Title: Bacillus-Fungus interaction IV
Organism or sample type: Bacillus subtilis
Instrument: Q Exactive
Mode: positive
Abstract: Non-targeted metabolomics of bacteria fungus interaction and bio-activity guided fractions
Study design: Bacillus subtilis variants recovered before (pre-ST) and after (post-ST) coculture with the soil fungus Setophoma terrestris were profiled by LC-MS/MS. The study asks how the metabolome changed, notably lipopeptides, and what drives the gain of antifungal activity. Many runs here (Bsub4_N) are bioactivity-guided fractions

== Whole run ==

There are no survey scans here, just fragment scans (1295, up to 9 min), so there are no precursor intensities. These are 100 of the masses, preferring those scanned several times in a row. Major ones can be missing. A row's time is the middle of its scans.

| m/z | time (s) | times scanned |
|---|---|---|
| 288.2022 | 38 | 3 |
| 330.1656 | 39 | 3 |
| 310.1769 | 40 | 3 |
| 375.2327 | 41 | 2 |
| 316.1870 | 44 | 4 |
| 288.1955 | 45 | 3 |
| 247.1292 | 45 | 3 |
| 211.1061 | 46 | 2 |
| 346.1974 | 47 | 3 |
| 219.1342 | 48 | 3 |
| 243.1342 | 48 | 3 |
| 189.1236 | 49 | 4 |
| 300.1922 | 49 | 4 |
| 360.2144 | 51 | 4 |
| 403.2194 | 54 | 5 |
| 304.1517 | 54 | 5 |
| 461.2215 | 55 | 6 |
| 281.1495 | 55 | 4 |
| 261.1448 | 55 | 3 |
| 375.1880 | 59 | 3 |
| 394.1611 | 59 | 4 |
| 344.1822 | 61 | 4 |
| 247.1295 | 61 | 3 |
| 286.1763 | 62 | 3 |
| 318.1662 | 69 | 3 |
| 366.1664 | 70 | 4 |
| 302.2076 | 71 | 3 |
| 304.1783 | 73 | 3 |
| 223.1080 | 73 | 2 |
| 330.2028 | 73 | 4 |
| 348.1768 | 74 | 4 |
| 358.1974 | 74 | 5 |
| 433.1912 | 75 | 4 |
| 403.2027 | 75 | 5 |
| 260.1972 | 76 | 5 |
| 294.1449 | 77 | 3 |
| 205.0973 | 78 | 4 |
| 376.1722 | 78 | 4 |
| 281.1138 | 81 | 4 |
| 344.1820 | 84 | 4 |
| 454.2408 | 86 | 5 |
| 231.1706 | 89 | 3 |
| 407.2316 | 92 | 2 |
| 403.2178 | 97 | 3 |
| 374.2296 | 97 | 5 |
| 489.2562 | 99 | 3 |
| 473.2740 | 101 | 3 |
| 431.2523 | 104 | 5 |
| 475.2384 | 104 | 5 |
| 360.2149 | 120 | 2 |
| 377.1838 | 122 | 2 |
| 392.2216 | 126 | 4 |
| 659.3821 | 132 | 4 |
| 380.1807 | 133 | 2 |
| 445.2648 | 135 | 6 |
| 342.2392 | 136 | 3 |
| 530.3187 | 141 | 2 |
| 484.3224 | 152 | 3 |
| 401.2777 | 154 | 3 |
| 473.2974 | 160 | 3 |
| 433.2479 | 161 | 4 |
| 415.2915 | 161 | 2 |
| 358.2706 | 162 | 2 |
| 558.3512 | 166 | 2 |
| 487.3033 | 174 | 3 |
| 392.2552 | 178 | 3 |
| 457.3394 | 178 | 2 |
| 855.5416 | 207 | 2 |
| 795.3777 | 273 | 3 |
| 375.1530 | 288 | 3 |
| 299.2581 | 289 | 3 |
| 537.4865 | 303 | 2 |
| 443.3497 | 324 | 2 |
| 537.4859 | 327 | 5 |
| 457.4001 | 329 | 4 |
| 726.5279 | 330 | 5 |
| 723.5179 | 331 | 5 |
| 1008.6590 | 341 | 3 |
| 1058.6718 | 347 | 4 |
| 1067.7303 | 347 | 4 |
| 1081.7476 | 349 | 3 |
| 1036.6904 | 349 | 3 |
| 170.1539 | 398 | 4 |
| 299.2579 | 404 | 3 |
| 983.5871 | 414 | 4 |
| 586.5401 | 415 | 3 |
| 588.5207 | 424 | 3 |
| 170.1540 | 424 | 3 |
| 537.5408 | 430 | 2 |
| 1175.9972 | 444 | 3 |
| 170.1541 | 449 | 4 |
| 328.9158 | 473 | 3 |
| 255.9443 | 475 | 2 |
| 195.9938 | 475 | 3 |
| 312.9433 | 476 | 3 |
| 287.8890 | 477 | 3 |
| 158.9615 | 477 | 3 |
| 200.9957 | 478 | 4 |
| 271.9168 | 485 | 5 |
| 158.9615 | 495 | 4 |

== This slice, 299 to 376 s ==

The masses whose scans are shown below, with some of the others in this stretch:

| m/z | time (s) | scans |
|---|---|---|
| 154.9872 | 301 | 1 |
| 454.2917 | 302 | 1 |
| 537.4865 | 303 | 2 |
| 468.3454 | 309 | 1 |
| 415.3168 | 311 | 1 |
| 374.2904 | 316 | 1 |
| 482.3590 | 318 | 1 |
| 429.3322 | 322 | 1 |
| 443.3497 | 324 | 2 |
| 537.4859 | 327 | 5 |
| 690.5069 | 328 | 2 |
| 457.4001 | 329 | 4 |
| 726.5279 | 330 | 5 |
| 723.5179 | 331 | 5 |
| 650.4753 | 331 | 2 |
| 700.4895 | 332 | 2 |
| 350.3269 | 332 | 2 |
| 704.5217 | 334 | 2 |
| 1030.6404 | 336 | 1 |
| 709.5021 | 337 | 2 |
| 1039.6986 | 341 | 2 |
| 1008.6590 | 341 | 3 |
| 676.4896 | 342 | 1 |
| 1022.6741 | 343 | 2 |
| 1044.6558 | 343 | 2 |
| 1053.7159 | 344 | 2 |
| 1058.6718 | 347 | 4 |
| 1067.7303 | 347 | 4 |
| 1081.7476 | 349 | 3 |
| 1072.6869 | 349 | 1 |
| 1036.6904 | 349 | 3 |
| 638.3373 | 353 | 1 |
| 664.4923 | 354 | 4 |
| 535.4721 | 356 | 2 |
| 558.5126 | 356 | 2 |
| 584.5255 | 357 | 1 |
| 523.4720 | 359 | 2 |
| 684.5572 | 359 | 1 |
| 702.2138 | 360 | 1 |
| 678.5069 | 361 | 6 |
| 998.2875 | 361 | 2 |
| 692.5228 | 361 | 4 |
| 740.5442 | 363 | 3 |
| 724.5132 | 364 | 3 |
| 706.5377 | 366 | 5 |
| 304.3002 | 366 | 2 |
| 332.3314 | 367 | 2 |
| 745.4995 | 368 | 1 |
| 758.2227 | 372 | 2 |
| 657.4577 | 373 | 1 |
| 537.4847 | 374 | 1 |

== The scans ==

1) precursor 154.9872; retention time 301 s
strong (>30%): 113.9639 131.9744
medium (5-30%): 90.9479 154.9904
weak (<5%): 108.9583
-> Likely inorganic or metal-containing ion. (p = 0.80)

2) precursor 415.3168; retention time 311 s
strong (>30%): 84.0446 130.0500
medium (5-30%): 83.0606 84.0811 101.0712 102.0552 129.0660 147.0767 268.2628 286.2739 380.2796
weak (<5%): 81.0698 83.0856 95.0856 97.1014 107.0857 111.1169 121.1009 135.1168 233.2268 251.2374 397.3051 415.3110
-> C22H43N2O5+; most likely C22H42N2O5 as [M+H]+. No structure assigned. (p = 0.99). Class: Carboxylic acids and derivatives.
Assigned peaks:
  m/z 397.3051 C22H41N2O4+
  m/z 380.2796 C22H38NO4+
  m/z 286.2739 C17H36NO2+
  m/z 268.2628 C17H34NO+
  m/z 251.2374 C17H31O+
  m/z 147.0767 C5H11N2O3+
  m/z 130.0500 C5H8NO3+
  m/z 129.0660 C5H9N2O2+
  m/z 102.0552 C4H8NO2+
  m/z 101.0712 C4H9N2O+
  m/z 84.0811 C5H10N+
  m/z 84.0446 C4H6NO+
  m/z 83.0606 C4H7N2+
Possible structures for C22H42N2O5 [M+H]+ (probability):
  CCCCCCCCCCCCCCC(O)CC(=O)NC(CCC(N)=O)C(=O)O (in silico): 14%
  not listed: 86%

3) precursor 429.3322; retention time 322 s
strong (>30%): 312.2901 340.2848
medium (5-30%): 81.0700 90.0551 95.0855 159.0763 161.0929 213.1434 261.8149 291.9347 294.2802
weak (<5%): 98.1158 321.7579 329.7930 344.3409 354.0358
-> C23H45N2O5+; most likely C23H44N2O5 as [M+H]+. No structure assigned. (p = 0.95). Class: Carboxylic acids and derivatives.
Assigned peaks:
  m/z 340.2848 C20H38NO3+
  m/z 312.2901 C19H38NO2+
  m/z 294.2802 C19H36NO+
  m/z 161.0929 C6H13N2O3+
  m/z 159.0763 C6H11N2O3+
  m/z 95.0855 C7H11+
  m/z 90.0551 C3H8NO2+
  m/z 81.0700 C6H9+
Possible structures for C23H44N2O5 [M+H]+ (probability):
  CCCCCCCCCCCCCCC(O)CC(=O)NC(C)C(=O)NC(C)C(=O)O (in silico): 17%
  not listed: 83%

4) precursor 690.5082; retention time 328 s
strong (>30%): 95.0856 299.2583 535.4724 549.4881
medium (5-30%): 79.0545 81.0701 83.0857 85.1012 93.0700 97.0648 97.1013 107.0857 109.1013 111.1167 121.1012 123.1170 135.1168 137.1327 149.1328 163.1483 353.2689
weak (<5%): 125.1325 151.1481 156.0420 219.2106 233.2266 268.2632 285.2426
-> Level 3: PE 32:1 | C37H72NO8P | [M+H]+.
Assigned peaks:
  m/z 549.4881 C35H65O4+
  m/z 535.4724 C34H63O4+
  m/z 353.2689 C21H37O4+
  m/z 299.2583 C18H35O3+
  m/z 268.2632 C17H34NO+
  m/z 219.2106 C16H27+
  m/z 163.1483 C12H19+
  m/z 149.1328 C11H17+
  m/z 137.1327 C10H17+
  m/z 135.1168 C10H15+
  m/z 123.1170 C9H15+
  m/z 121.1012 C9H13+
  m/z 111.1167 C8H15+
  m/z 109.1013 C8H13+
  m/z 107.0857 C8H11+
  m/z 97.1013 C7H13+
  m/z 97.0648 C6H9O+
  m/z 95.0856 C7H11+
  m/z 93.0700 C7H9+
  m/z 85.1012 C6H13+
  m/z 83.0857 C6H11+
  m/z 81.0701 C6H9+
  m/z 79.0545 C6H7+

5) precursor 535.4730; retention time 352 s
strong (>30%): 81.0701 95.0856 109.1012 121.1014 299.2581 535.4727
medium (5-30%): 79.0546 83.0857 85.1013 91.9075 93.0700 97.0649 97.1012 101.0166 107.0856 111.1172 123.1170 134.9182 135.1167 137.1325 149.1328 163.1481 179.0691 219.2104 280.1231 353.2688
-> Composition C34H63O4+; not identified further. (p = 0.99). Class: Glycerolipids.
Assigned peaks:
  m/z 535.4727 C34H63O4+ precursor
  m/z 353.2688 C21H37O4+
  m/z 299.2581 C18H35O3+
  m/z 219.2104 C16H27+
  m/z 163.1481 C12H19+
  m/z 149.1328 C11H17+
  m/z 137.1325 C10H17+
  m/z 135.1167 C10H15+
  m/z 123.1170 C9H15+
  m/z 121.1014 C9H13+
  m/z 111.1172 C8H15+
  m/z 109.1012 C8H13+
  m/z 107.0856 C8H11+
  m/z 97.1012 C7H13+
  m/z 97.0649 C6H9O+
  m/z 95.0856 C7H11+
  m/z 93.0700 C7H9+
  m/z 85.1013 C6H13+
  m/z 83.0857 C6H11+
  m/z 81.0701 C6H9+
  m/z 79.0546 C6H7+

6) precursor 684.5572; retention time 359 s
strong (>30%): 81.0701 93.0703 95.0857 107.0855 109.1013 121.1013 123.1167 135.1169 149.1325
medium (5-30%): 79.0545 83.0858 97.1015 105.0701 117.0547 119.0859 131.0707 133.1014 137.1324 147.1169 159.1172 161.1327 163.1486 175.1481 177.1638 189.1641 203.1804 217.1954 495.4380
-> C43H74NO5+; most likely C43H70O5 as [M+NH4]+. No structure assigned. (p = 0.92). Class: Prenol lipids.
Assigned peaks:
  m/z 217.1954 C16H25+
  m/z 203.1804 C15H23+
  m/z 189.1641 C14H21+
  m/z 177.1638 C13H21+
  m/z 175.1481 C13H19+
  m/z 163.1486 C12H19+
  m/z 161.1327 C12H17+
  m/z 159.1172 C12H15+
  m/z 149.1325 C11H17+
  m/z 147.1169 C11H15+
  m/z 137.1324 C10H17+
  m/z 135.1169 C10H15+
  m/z 133.1014 C10H13+
  m/z 131.0707 C6H11O3+
  m/z 123.1167 C9H15+
  m/z 121.1013 C9H13+
  m/z 119.0859 C9H11+
  m/z 117.0547 C5H9O3+
  m/z 109.1013 C8H13+
  m/z 107.0855 C8H11+
  m/z 105.0701 C8H9+
  m/z 97.1015 C7H13+
  m/z 95.0857 C7H11+
  m/z 93.0703 C7H9+
  m/z 83.0858 C6H11+
  m/z 81.0701 C6H9+
  m/z 79.0545 C6H7+

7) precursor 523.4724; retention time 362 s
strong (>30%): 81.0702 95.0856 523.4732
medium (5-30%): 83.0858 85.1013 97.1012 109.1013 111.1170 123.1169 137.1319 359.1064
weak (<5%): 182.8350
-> Tentative composition C33H63O4+. (p = 0.66).
Assigned peaks:
  m/z 523.4732 C33H63O4+ precursor
  m/z 137.1319 C10H17+
  m/z 123.1169 C9H15+
  m/z 111.1170 C8H15+
  m/z 109.1013 C8H13+
  m/z 97.1012 C7H13+
  m/z 95.0856 C7H11+
  m/z 85.1013 C6H13+
  m/z 83.0858 C6H11+
  m/z 81.0702 C6H9+

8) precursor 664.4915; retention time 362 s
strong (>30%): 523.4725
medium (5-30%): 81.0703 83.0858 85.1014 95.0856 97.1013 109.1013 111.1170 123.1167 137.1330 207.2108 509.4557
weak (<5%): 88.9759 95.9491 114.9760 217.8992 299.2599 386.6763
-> Level 3: PE 30:0 | C35H70NO8P | [M+H]+.
Assigned peaks:
  m/z 523.4725 C33H63O4+
  m/z 509.4557 C32H61O4+
  m/z 299.2599 C18H35O3+
  m/z 207.2108 C15H27+
  m/z 137.1330 C10H17+
  m/z 123.1167 C9H15+
  m/z 111.1170 C8H15+
  m/z 109.1013 C8H13+
  m/z 97.1013 C7H13+
  m/z 95.0856 C7H11+
  m/z 85.1014 C6H13+
  m/z 83.0858 C6H11+
  m/z 81.0703 C6H9+

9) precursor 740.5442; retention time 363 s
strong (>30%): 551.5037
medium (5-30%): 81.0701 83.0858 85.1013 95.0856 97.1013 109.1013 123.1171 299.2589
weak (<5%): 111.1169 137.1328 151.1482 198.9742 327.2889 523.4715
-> Fragments are those of a phosphatidylglycerol (or its isomer BMP). Mass fits PG 32:0, C38H75O10P, as [M+NH4]+.
Assigned peaks:
  m/z 551.5037 C35H67O4+
  m/z 523.4715 C33H63O4+
  m/z 299.2589 C18H35O3+
  m/z 137.1328 C10H17+
  m/z 123.1171 C9H15+
  m/z 111.1169 C8H15+
  m/z 109.1013 C8H13+
  m/z 97.1013 C7H13+
  m/z 95.0856 C7H11+
  m/z 85.1013 C6H13+
  m/z 83.0858 C6H11+
  m/z 81.0701 C6H9+

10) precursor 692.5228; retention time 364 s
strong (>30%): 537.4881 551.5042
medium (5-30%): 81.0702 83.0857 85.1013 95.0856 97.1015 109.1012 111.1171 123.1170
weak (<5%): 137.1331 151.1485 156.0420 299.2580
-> Fragments are those of a phosphatidylethanolamine. Mass fits PE 32:0, C37H74NO8P, as [M+H]+.
Assigned peaks:
  m/z 551.5042 C35H67O4+
  m/z 537.4881 C34H65O4+
  m/z 123.1170 C9H15+
  m/z 111.1171 C8H15+
  m/z 109.1012 C8H13+
  m/z 97.1015 C7H13+
  m/z 95.0856 C7H11+
  m/z 85.1013 C6H13+
  m/z 83.0857 C6H11+
  m/z 81.0702 C6H9+

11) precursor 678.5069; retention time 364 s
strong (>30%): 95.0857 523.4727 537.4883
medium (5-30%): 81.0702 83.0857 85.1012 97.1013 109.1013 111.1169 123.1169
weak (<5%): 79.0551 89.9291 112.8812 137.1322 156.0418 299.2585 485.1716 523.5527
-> Lipid: PE 31:0 (C36H72NO8P, [M+H]+).
Assigned peaks:
  m/z 537.4883 C34H65O4+
  m/z 523.4727 C33H63O4+
  m/z 123.1169 C9H15+
  m/z 111.1169 C8H15+
  m/z 109.1013 C8H13+
  m/z 97.1013 C7H13+
  m/z 95.0857 C7H11+
  m/z 85.1012 C6H13+
  m/z 83.0857 C6H11+
  m/z 81.0702 C6H9+

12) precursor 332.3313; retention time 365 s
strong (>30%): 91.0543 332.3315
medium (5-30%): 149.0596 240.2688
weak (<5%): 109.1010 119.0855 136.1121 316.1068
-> Composition C23H42N+; not identified further. (p = 1.00). Class: Benzene and substituted derivatives.
Assigned peaks:
  m/z 332.3315 C23H42N+ precursor
  m/z 240.2688 C16H34N+
  m/z 136.1121 C9H14N+
  m/z 119.0855 C9H11+
  m/z 91.0543 C7H7+

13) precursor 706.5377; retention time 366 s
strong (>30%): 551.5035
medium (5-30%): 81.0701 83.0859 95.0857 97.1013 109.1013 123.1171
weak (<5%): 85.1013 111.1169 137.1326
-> Composition C38H77NO8P+; not identified further. (p = 1.00). Class: Glycerophospholipids.
Assigned peaks:
  m/z 551.5035 C35H67O4+
  m/z 123.1171 C9H15+
  m/z 111.1169 C8H15+
  m/z 109.1013 C8H13+
  m/z 97.1013 C7H13+
  m/z 95.0857 C7H11+
  m/z 85.1013 C6H13+
  m/z 83.0859 C6H11+
  m/z 81.0701 C6H9+

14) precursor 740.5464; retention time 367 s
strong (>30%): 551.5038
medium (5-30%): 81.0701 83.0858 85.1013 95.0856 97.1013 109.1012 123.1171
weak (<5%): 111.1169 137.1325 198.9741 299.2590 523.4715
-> Lipid: PG 32:0 (C38H75O10P, [M+NH4]+).
Assigned peaks:
  m/z 551.5038 C35H67O4+
  m/z 523.4715 C33H63O4+
  m/z 299.2590 C18H35O3+
  m/z 137.1325 C10H17+
  m/z 123.1171 C9H15+
  m/z 111.1169 C8H15+
  m/z 109.1012 C8H13+
  m/z 97.1013 C7H13+
  m/z 95.0856 C7H11+
  m/z 85.1013 C6H13+
  m/z 83.0858 C6H11+
  m/z 81.0701 C6H9+

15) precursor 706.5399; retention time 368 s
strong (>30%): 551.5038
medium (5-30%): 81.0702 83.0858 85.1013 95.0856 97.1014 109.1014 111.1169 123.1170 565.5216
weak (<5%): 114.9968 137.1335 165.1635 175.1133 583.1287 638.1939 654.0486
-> Composition C38H77NO8P+; not identified further. (p = 1.00). Class: Glycerophospholipids.
Assigned peaks:
  m/z 565.5216 C36H69O4+
  m/z 551.5038 C35H67O4+
  m/z 123.1170 C9H15+
  m/z 111.1169 C8H15+
  m/z 109.1014 C8H13+
  m/z 97.1014 C7H13+
  m/z 95.0856 C7H11+
  m/z 85.1013 C6H13+
  m/z 83.0858 C6H11+
  m/z 81.0702 C6H9+

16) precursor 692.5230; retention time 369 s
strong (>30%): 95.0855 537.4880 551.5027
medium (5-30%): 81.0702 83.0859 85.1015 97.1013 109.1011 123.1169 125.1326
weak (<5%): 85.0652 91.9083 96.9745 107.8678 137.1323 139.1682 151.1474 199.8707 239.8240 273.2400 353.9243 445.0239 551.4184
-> Fragments are those of a phosphatidylethanolamine. Mass fits PE 32:0, C37H74NO8P, as [M+H]+.
Assigned peaks:
  m/z 551.5027 C35H67O4+
  m/z 537.4880 C34H65O4+
  m/z 151.1474 C11H19+
  m/z 137.1323 C10H17+
  m/z 125.1326 C9H17+
  m/z 123.1169 C9H15+
  m/z 109.1011 C8H13+
  m/z 97.1013 C7H13+
  m/z 95.0855 C7H11+
  m/z 85.1015 C6H13+
  m/z 83.0859 C6H11+
  m/z 81.0702 C6H9+

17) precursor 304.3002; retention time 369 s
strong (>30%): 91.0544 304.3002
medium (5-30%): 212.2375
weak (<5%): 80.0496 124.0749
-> Composition C21H38N+; not identified further. (p = 1.00).
Assigned peaks:
  m/z 304.3002 C21H38N+ precursor
  m/z 212.2375 C14H30N+
  m/z 91.0544 C7H7+
  m/z 80.0496 C5H6N+

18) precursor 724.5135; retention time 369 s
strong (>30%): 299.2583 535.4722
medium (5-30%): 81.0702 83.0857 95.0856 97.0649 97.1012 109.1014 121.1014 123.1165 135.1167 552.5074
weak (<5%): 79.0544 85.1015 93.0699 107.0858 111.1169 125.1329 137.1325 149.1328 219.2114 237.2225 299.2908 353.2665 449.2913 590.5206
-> Fragments are those of a phosphatidylglycerol (or its isomer BMP). Mass fits PG 31:1, C37H71O10P, as [M+NH4]+.
Assigned peaks:
  m/z 535.4722 C34H63O4+
  m/z 299.2583 C18H35O3+
  m/z 219.2114 C16H27+
  m/z 137.1325 C10H17+
  m/z 135.1167 C10H15+
  m/z 123.1165 C9H15+
  m/z 121.1014 C9H13+
  m/z 109.1014 C8H13+
  m/z 107.0858 C8H11+
  m/z 97.1012 C7H13+
  m/z 97.0649 C6H9O+
  m/z 95.0856 C7H11+
  m/z 85.1015 C6H13+
  m/z 83.0857 C6H11+
  m/z 81.0702 C6H9+

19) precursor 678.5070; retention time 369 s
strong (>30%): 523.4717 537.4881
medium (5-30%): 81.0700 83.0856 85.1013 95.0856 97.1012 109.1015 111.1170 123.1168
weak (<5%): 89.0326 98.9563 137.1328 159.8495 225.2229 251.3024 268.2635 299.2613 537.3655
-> Level 3: PE 31:0 | C36H72NO8P | [M+H]+.
Assigned peaks:
  m/z 537.4881 C34H65O4+
  m/z 523.4717 C33H63O4+
  m/z 268.2635 C17H34NO+
  m/z 137.1328 C10H17+
  m/z 123.1168 C9H15+
  m/z 111.1170 C8H15+
  m/z 109.1015 C8H13+
  m/z 97.1012 C7H13+
  m/z 95.0856 C7H11+
  m/z 85.1013 C6H13+
  m/z 83.0856 C6H11+
  m/z 81.0700 C6H9+

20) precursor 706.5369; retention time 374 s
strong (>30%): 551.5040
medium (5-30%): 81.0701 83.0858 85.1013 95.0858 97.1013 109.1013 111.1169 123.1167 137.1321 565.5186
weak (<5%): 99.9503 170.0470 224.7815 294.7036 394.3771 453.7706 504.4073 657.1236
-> Composition C38H77NO8P+; not identified further. (p = 1.00). Class: Glycerophospholipids.
Assigned peaks:
  m/z 565.5186 C36H69O4+
  m/z 551.5040 C35H67O4+
  m/z 137.1321 C10H17+
  m/z 123.1167 C9H15+
  m/z 111.1169 C8H15+
  m/z 109.1013 C8H13+
  m/z 97.1013 C7H13+
  m/z 95.0858 C7H11+
  m/z 85.1013 C6H13+
  m/z 83.0858 C6H11+
  m/z 81.0701 C6H9+

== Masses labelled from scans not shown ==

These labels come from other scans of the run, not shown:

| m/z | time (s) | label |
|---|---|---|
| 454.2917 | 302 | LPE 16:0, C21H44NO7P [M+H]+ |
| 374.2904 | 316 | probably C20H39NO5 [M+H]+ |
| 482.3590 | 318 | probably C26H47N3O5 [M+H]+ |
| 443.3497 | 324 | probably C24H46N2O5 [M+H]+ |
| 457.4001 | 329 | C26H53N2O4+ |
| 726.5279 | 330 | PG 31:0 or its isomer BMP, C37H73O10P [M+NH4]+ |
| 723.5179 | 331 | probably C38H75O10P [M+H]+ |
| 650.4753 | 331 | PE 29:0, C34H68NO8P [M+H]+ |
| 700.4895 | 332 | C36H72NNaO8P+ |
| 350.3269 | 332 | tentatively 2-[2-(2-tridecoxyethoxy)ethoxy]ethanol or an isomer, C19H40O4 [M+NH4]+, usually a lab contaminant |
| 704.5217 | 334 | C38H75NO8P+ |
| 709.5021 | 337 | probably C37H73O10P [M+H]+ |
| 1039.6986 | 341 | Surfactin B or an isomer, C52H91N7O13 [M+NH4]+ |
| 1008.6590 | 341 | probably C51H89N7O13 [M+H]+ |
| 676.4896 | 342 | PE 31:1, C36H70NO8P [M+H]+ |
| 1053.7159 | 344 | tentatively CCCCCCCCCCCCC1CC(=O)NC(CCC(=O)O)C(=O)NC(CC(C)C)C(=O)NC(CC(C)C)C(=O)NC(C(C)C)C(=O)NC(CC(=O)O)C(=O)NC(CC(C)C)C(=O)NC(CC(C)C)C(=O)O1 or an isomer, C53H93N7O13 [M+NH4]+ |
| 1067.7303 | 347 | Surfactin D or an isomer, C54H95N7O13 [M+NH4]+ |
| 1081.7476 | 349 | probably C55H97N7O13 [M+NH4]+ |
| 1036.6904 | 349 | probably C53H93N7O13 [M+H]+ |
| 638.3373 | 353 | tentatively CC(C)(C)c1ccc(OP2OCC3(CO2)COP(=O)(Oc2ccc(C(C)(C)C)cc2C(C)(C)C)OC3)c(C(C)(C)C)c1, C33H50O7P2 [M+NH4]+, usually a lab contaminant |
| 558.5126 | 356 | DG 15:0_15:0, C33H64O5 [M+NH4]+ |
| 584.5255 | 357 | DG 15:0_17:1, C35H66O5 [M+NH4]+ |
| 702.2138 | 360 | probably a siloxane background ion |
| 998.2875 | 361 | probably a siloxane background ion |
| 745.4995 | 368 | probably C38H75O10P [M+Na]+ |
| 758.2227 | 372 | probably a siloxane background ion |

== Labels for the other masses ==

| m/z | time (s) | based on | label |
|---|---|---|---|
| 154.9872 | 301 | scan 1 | probably an inorganic or metal-containing ion |
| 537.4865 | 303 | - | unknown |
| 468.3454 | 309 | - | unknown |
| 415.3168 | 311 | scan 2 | probably C22H42N2O5 [M+H]+ |
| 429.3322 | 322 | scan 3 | probably C23H44N2O5 [M+H]+ |
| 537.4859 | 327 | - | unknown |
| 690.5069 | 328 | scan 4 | PE 32:1, C37H72NO8P [M+H]+ |
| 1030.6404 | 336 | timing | probably [M+Na]+ of the molecule that gives 1008.6590 (C51H89N7O13) |
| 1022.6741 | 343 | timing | probably [M+H]+ of the molecule that gives 1039.6986 (Surfactin B or an isomer) |
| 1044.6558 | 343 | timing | probably [M+Na]+ of the molecule that gives 1039.6986 (Surfactin B or an isomer) |
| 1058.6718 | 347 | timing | probably [M+Na]+ of the molecule that gives 1053.7159 (C53H93N7O13) |
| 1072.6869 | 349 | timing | probably [M+Na]+ of the molecule that gives 1067.7303 (Surfactin D or an isomer) |
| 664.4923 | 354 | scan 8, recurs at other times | PE 30:0, C35H70NO8P [M+H]+ (perhaps background, or a peak's tail) |
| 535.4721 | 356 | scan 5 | C34H63O4+ |
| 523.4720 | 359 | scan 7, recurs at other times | tentatively C33H63O4+ (perhaps background, or a peak's tail) |
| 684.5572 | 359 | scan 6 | probably C43H70O5 [M+NH4]+ |
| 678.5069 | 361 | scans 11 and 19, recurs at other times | PE 31:0, C36H72NO8P [M+H]+ (perhaps background, or a peak's tail) |
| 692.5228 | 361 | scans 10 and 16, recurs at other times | PE 32:0, C37H74NO8P [M+H]+ (perhaps background, or a peak's tail) |
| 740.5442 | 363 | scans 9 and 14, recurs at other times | PG 32:0 or its isomer BMP, C38H75O10P [M+NH4]+ (perhaps background, or a peak's tail) |
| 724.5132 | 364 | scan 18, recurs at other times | PG 31:1 or its isomer BMP, C37H71O10P [M+NH4]+ (perhaps background, or a peak's tail) |
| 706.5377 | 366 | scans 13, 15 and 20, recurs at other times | C38H77NO8P+ (perhaps background, or a peak's tail) |
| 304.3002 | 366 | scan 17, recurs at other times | C21H38N+ (perhaps background, or a peak's tail) |
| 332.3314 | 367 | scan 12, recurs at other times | C23H42N+ (perhaps background, or a peak's tail) |
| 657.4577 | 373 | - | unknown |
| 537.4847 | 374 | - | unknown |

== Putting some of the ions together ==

- At 341 s, 3 masses probably come from one molecule, Surfactin B or an isomer (C52H91N7O13): 1039.6986 [M+NH4]+, 1022.6741 [M+H]+ and 1044.6558 [M+Na]+.
- At 341 s, 2 masses probably come from one molecule, C51H89N7O13: 1008.6590 [M+H]+ and 1030.6404 [M+Na]+.
- At 344 s, 2 masses probably come from one molecule, tentatively CCCCCCCCCCCCC1CC(=O)NC(CCC(=O)O)C(=O)NC(CC(C)C)C(=O)NC(CC(C)C)C(=O)NC(C(C)C)C(=O)NC(CC(=O)O)C(=O)NC(CC(C)C)C(=O)NC(CC(C)C)C(=O)O1 or an isomer (C53H93N7O13): 1053.7159 [M+NH4]+ and 1058.6718 [M+Na]+.
- At 347 s, 2 masses probably come from one molecule, Surfactin D or an isomer (C54H95N7O13): 1067.7303 [M+NH4]+ and 1072.6869 [M+Na]+.